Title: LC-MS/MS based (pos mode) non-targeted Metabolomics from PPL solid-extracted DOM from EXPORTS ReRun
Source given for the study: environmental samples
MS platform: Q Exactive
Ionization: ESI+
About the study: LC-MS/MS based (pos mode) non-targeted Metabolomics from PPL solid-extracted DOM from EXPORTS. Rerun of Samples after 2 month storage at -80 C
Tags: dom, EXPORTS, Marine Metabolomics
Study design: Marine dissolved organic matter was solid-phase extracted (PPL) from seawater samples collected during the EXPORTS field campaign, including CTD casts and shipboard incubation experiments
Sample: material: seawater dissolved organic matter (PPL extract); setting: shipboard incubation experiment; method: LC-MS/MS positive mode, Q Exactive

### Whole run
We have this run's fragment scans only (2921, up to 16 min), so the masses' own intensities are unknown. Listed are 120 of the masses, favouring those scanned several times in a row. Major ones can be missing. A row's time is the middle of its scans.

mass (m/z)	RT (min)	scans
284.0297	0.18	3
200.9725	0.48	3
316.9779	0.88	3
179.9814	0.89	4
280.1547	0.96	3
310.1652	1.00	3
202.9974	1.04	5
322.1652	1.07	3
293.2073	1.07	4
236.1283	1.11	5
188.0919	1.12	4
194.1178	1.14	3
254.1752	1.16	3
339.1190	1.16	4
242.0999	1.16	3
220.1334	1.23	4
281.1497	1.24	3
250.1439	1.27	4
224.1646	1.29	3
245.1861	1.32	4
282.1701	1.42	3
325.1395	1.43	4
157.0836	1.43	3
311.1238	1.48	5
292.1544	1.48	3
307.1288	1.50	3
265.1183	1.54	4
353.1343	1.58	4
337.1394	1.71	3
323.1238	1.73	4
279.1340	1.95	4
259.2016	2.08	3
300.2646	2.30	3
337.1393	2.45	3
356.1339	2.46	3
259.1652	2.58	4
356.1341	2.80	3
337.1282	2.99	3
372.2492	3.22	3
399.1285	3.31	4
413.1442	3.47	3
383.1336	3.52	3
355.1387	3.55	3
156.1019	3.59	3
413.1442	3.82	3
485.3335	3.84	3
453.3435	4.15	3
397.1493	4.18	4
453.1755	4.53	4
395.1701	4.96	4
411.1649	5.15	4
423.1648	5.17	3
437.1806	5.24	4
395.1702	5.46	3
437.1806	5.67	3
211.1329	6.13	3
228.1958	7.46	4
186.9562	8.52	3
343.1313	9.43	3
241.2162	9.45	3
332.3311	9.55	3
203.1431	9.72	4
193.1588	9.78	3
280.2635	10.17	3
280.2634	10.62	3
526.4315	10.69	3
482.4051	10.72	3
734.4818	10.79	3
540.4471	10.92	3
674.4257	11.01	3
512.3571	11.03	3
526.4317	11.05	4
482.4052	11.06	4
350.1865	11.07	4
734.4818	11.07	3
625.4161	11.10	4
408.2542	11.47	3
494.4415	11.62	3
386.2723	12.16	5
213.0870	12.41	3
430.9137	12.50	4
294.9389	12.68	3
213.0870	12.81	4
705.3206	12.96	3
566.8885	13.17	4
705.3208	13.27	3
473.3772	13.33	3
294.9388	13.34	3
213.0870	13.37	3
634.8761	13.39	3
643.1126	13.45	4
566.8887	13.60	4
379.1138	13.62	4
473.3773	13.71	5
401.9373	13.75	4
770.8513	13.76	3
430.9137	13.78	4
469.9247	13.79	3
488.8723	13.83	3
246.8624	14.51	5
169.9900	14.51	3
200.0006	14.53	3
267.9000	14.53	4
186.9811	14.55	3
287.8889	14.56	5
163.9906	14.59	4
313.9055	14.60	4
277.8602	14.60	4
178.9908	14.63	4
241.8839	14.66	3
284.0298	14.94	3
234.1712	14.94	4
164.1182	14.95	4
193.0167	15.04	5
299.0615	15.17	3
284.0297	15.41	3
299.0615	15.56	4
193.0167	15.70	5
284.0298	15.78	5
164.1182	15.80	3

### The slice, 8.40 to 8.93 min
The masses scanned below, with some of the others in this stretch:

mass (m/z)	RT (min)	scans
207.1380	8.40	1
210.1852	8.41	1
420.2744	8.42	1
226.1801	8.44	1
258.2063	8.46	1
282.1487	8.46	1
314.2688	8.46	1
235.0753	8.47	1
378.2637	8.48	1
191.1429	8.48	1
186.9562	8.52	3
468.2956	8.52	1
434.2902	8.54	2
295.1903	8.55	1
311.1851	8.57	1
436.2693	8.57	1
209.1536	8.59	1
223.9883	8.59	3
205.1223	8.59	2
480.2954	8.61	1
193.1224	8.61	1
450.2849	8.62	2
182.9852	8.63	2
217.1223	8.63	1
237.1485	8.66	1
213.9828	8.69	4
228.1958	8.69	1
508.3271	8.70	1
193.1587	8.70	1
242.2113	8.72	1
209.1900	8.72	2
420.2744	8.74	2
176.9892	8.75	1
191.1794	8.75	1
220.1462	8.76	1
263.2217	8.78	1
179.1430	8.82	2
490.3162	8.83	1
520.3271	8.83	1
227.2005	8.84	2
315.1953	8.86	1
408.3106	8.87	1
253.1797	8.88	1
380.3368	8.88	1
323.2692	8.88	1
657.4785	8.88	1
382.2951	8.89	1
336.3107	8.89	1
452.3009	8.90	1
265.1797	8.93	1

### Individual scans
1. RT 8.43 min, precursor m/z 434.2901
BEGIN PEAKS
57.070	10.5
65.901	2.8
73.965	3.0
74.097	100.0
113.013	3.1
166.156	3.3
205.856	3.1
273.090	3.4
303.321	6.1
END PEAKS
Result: Tentative composition C25H40NO5+. This scan alone may not settle the call.
Peaks: 57.070 C4H9+; 74.097 C4H12N+

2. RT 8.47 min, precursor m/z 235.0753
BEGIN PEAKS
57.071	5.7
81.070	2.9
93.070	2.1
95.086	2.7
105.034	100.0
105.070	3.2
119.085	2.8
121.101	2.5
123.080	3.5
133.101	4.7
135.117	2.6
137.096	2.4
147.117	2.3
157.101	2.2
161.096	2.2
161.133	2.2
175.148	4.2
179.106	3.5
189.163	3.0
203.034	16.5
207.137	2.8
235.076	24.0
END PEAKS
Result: Tentative composition C16H11O2+. The call may need more than this one scan.
Peaks: 105.034 C7H5O+ loss of C9H6O; 235.076 precursor

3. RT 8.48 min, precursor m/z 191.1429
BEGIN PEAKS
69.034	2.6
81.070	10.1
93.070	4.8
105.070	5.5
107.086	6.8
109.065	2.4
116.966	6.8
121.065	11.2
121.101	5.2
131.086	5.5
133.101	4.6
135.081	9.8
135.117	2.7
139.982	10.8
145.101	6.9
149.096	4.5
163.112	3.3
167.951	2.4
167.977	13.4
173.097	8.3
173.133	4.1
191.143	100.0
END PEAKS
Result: Ion formula C13H19O+; adduct and structure open.
Peaks: 69.034 C4H5O+ loss of C9H14; 81.070 C6H9+ loss of C7H10O; 93.070 C7H9+ loss of C6H10O; 105.070 C8H9+ loss of C5H10O; 107.086 C8H11+ loss of C5H8O; 109.065 C7H9O+ loss of C6H10; 121.065 C8H9O+ loss of C5H10; 121.101 C9H13+ loss of C4H6O; 131.086 C10H11+ loss of C3H8O; 133.101 C10H13+ loss of C3H6O; 135.081 C9H11O+ loss of C4H8; 135.117 C10H15+ loss of C3H4O; 145.101 C11H13+ loss of C2H6O; 149.096 C10H13O+ loss of C3H6; 163.112 C11H15O+ loss of C2H4; 173.133 C13H17+ loss of H2O; 191.143 precursor

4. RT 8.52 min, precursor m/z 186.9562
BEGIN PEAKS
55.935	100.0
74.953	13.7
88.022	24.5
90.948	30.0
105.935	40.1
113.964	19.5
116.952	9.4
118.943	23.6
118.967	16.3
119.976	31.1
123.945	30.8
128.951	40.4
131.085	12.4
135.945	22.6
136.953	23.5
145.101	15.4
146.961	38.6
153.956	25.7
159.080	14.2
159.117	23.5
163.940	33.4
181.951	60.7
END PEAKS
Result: Likely inorganic or metal-containing ion.

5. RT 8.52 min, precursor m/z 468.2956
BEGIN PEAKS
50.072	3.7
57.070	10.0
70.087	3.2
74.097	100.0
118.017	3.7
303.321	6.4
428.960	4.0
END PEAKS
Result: Ranked ion formulas (unconfirmed): C25H42NO7+ 0.46. Small ions: 74.097 C4H12N+, 57.070 C4H9+.

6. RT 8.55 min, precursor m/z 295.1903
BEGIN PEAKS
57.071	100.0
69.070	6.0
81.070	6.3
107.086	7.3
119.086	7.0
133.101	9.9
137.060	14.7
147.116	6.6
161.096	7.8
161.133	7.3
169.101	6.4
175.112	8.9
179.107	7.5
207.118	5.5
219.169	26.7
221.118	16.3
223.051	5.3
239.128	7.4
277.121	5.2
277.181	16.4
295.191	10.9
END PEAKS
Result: [M+H]+ of C17H26O4; a weak lead is CC(C)(C)C1=CC(O)(CCC(=O)O)C=C(C(C)(C)C)C1=O or something close to it.
Peaks: 57.071 C4H9+; 69.070 C5H9+; 81.070 C6H9+; 107.086 C8H11+ loss of C9H16O4; 119.086 C9H11+ loss of C8H16O4; 133.101 C10H13+ loss of C7H14O4; 137.060 C8H9O2+ loss of C9H18O2; 147.116 C11H15+ loss of C6H12O4; 161.096 C11H13O+ loss of C6H14O3; 161.133 C12H17+ loss of C5H10O4; 175.112 C12H15O+ loss of C5H12O3; 179.107 C11H15O2+ loss of C6H12O2; 221.118 C13H17O3+ loss of C4H10O; 239.128 C13H19O4+ loss of C4H8; 277.181 C17H25O3+ loss of H2O; 295.191 precursor
Candidates for C17H26O4 [M+H]+, with the chance of each: CC(C)(C)C1=CC(O)(CCC(=O)O)C=C(C(C)(C)C)C1=O: 0.24; not listed: 0.76

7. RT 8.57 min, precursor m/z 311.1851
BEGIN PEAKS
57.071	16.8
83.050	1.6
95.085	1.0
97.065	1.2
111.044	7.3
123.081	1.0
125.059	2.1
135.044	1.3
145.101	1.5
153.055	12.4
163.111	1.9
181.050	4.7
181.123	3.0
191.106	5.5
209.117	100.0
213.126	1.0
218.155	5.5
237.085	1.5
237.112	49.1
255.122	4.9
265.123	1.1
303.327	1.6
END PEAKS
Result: Likely formula C17H26O5 ([M+H]+, ion C17H27O5+).
Peaks: 57.071 C4H9+; 111.044 C6H7O2+; 153.055 C8H9O3+ loss of C9H18O2; 181.050 C9H9O4+ loss of C8H18O; 191.106 C12H15O2+ loss of C5H12O3; 209.117 C12H17O3+ loss of C5H10O2; 237.112 C13H17O4+ loss of C4H10O

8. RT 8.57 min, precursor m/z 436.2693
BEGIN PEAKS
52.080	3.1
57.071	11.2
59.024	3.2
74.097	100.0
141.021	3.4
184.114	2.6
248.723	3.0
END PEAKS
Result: Ranked ion formulas (unconfirmed): C24H38NO6+ 0.36. Small ions: 74.097 C4H12N+.

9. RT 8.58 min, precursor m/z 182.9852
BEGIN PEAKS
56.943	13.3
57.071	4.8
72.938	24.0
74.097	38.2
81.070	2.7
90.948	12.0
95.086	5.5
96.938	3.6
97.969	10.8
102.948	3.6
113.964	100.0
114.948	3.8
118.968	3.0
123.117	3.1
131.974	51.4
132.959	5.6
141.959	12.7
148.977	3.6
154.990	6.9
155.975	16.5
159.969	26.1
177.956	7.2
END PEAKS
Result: Likely inorganic or metal-containing ion.

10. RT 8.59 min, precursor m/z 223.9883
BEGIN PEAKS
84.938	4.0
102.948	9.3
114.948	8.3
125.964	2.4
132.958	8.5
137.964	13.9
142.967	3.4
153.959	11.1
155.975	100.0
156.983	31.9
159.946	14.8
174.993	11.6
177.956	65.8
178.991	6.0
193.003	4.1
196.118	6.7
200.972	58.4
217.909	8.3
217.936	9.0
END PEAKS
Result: Likely inorganic or metal-containing ion.

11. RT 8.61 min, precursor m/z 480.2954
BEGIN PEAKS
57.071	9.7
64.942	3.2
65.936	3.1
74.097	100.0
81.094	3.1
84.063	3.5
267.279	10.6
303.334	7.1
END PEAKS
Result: Tentative composition C26H42NO7+. This scan alone may not settle the call.
Peaks: 57.071 C4H9+; 74.097 C4H12N+

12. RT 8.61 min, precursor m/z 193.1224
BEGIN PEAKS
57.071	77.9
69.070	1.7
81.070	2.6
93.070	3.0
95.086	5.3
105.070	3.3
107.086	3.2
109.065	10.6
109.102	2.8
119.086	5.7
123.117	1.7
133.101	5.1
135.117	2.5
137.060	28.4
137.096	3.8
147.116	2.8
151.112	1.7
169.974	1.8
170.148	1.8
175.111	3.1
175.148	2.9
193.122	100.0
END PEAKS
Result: Likely formula C12H16O2 ([M+H]+, ion C12H17O2+).
Peaks: 57.071 C4H9+ loss of C8H8O2; 95.086 C7H11+ loss of C5H6O2; 105.070 C8H9+ loss of C4H8O2; 107.086 C8H11+ loss of C4H6O2; 109.065 C7H9O+ loss of C5H8O; 119.086 C9H11+ loss of C3H6O2; 133.101 C10H13+ loss of C2H4O2; 137.060 C8H9O2+ loss of C4H8; 137.096 C9H13O+ loss of C3H4O; 193.122 precursor

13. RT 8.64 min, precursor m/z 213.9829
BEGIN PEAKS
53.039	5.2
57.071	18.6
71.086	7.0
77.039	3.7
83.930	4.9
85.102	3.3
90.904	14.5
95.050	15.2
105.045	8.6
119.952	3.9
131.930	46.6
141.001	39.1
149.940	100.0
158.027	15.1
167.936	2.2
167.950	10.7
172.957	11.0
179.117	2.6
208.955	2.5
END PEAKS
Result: Likely inorganic or metal-containing ion. This scan alone may not settle the call.

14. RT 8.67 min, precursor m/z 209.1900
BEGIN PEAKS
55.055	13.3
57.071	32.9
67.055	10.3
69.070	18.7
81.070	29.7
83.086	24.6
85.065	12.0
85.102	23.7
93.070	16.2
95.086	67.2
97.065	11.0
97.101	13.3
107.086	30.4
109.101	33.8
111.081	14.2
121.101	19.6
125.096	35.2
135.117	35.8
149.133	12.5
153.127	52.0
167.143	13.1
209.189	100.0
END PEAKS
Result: Ion formula C14H25O+; adduct and structure open.
Peaks: 55.055 C4H7+ loss of C10H18O; 57.071 C4H9+ loss of C10H16O; 67.055 C5H7+ loss of C9H18O; 69.070 C5H9+ loss of C9H16O; 81.070 C6H9+ loss of C8H16O; 83.086 C6H11+ loss of C8H14O; 85.065 C5H9O+ loss of C9H16; 85.102 C6H13+ loss of C8H12O; 93.070 C7H9+ loss of C7H16O; 95.086 C7H11+ loss of C7H14O; 97.065 C6H9O+ loss of C8H16; 97.101 C7H13+ loss of C7H12O; 107.086 C8H11+ loss of C6H14O; 109.101 C8H13+ loss of C6H12O; 111.081 C7H11O+ loss of C7H14; 121.101 C9H13+ loss of C5H12O; 125.096 C8H13O+ loss of C6H12; 135.117 C10H15+ loss of C4H10O; 149.133 C11H17+ loss of C3H8O; 153.127 C10H17O+ loss of C4H8; 167.143 C11H19O+ loss of C3H6; 209.189 precursor

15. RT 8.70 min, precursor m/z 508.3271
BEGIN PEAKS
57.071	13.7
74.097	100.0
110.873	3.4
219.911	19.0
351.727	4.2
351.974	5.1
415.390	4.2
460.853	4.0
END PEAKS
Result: Ranked ion formulas (unconfirmed): C28H46NO7+ 0.13. Small ions: 74.097 C4H12N+.

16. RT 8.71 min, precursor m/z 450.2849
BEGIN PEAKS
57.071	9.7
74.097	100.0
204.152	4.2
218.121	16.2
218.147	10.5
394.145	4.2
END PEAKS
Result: Tentative composition C25H40NO6+. This scan alone may not settle the call.
Peaks: 57.071 C4H9+; 74.097 C4H12N+

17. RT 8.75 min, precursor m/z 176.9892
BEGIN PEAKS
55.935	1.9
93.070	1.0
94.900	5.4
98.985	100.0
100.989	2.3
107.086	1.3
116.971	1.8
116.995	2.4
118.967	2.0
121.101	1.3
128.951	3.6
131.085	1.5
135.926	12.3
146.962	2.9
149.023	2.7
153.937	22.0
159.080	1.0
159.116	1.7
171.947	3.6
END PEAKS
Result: Likely inorganic or metal-containing ion.

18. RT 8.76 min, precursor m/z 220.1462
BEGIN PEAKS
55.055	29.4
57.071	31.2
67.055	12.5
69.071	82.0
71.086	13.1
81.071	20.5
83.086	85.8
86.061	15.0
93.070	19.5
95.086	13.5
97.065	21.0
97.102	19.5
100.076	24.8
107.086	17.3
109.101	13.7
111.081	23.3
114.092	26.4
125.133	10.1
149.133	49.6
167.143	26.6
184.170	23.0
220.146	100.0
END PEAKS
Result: Neutral losses: HCl to 184.170. Small ions: 149.133 C11H17+, 125.133 C9H17+, 114.092 C6H12NO+, 111.081 C7H11O+, 109.101 C8H13+, 107.086 C8H11+, 100.076 C5H10NO+, 97.102 C7H13+, 97.065 C6H9O+, 95.086 C7H11+, 93.070 C7H9+, 86.061 C4H8NO+, 83.086 C6H11+, 81.071 C6H9+, 71.086 C5H11+, 69.071 C5H9+, 67.055 C5H7+.

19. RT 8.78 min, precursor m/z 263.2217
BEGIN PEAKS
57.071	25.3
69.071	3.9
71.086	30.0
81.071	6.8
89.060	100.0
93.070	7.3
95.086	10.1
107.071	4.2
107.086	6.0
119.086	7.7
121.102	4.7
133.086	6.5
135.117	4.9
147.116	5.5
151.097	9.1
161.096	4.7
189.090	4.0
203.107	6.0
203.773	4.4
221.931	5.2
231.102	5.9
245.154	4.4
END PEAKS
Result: [M+H]+ of C14H30O4; best candidate, uncertain: 2-[2-(2-octoxyethoxy)ethoxy]ethanol, CCCCCCCCOCCOCCOCCO. Likely class: Organooxygen compounds.
Peaks: 57.071 C4H9+; 71.086 C5H11+ loss of C9H20O4; 81.071 C6H9+; 93.070 C7H9+; 95.086 C7H11+; 107.071 C4H11O3+ loss of C10H20O; 107.086 C8H11+; 119.086 C9H11+; 121.102 C9H13+; 135.117 C10H15+; 151.097 C6H15O4+ loss of C8H16
Candidates for C14H30O4 [M+H]+, with the chance of each: 2-[2-(2-octoxyethoxy)ethoxy]ethanol, CCCCCCCCOCCOCCOCCO: 0.68; 2-[2-[2-(2-ethylhexoxy)ethoxy]ethoxy]ethanol, CCCCC(CC)COCCOCCOCCO: 0.04; not listed: 0.28

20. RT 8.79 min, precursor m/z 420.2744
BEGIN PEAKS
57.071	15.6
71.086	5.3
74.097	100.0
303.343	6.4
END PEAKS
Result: Tentative composition C24H38NO5+. This scan alone may not settle the call.
Peaks: 57.071 C4H9+; 71.086 C5H11+; 74.097 C4H12N+

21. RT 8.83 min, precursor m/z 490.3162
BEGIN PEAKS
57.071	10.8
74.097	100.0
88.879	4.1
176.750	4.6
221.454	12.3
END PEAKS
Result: Tentative composition C28H44NO6+. Likely class: Prenol lipids.
Peaks: 57.071 C4H9+; 74.097 C4H12N+

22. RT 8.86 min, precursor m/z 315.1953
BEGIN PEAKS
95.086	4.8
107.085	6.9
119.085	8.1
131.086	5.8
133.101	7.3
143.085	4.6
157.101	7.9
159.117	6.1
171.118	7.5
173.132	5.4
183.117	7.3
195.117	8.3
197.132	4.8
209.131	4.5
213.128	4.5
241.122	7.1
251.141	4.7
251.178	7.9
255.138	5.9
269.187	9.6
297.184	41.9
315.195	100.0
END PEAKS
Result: Ion formula C20H27O3+; adduct and structure open.
Peaks: 95.086 C7H11+; 107.085 C8H11+; 119.085 C9H11+ loss of C11H16O3; 131.086 C10H11+ loss of C10H16O3; 133.101 C10H13+ loss of C10H14O3; 143.085 C11H11+ loss of C9H16O3; 157.101 C12H13+ loss of C8H14O3; 159.117 C12H15+ loss of C8H12O3; 171.118 C13H15+ loss of C7H12O3; 173.132 C13H17+ loss of C7H10O3; 183.117 C14H15+ loss of C6H12O3; 195.117 C15H15+ loss of C5H12O3; 213.128 C15H17O+ loss of C5H10O2; 255.138 C17H19O2+ loss of C3H8O; 315.195 precursor

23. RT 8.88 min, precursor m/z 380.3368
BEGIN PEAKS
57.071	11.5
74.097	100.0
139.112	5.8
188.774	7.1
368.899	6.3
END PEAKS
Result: Tentative composition C20H46NO5+. This scan alone may not settle the call.
Peaks: 57.071 C4H9+; 74.097 C4H12N+; 139.112 C9H15O+
Candidates for C20H42O5 [M+NH4]+, with the chance of each: 3,6,9,12-Tetraoxatetracosan-1-ol, CCCCCCCCCCCCOCCOCCOCCOCCO: 0.11; not listed: 0.89

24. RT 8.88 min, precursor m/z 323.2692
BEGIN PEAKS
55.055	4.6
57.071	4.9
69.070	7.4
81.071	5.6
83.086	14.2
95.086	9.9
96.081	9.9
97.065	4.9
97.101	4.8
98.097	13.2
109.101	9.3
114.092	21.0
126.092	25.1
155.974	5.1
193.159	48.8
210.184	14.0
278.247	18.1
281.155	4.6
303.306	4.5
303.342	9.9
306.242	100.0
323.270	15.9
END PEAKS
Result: Ion formula C19H35N2O2+; adduct and structure open.

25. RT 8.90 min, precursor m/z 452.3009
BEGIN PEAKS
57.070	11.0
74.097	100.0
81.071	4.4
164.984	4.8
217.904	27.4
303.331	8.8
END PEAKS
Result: Tentative composition C25H42NO6+. This scan alone may not settle the call.
Peaks: 57.070 C4H9+; 74.097 C4H12N+; 81.071 C6H9+

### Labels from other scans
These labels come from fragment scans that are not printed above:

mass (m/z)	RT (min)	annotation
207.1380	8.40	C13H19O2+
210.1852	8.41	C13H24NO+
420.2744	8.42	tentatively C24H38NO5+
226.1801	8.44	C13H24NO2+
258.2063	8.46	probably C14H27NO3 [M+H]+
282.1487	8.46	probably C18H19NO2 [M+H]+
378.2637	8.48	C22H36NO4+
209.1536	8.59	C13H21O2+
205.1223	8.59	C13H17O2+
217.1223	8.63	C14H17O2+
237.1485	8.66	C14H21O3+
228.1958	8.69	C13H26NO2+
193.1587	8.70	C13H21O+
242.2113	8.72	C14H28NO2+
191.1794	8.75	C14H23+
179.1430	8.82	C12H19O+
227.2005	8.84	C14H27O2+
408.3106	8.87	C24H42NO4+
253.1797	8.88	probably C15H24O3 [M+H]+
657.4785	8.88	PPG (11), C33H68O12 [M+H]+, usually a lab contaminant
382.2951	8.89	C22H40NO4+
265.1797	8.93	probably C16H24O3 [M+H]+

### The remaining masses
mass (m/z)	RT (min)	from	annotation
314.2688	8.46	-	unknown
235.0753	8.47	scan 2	tentatively C16H11O2+
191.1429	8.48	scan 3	C13H19O+
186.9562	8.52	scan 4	probably an inorganic or metal-containing ion
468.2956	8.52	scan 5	unknown
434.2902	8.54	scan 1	tentatively C25H40NO5+
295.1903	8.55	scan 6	tentatively CC(C)(C)C1=CC(O)(CCC(=O)O)C=C(C(C)(C)C)C1=O or an isomer, C17H26O4 [M+H]+, usually a lab contaminant
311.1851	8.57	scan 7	probably C17H26O5 [M+H]+
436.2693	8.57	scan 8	unknown
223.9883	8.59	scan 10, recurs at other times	probably an inorganic or metal-containing ion (perhaps background, or a peak's tail)
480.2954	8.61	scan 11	tentatively C26H42NO7+
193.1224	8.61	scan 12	probably C12H16O2 [M+H]+
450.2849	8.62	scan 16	tentatively C25H40NO6+
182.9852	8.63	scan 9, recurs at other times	probably an inorganic or metal-containing ion (perhaps background, or a peak's tail)
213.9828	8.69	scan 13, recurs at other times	probably an inorganic or metal-containing ion (perhaps background, or a peak's tail)
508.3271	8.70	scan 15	unknown
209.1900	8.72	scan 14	C14H25O+
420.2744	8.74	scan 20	tentatively C24H38NO5+
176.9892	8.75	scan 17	probably an inorganic or metal-containing ion
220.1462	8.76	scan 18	unknown
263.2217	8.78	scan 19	tentatively 2-[2-(2-octoxyethoxy)ethoxy]ethanol, C14H30O4 [M+H]+, usually a lab contaminant
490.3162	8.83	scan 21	tentatively C28H44NO6+
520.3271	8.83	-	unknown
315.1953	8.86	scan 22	C20H27O3+
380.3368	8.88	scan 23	tentatively C20H46NO5+
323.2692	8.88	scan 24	probably C19H35N2O2+
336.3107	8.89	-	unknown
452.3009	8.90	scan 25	tentatively C25H42NO6+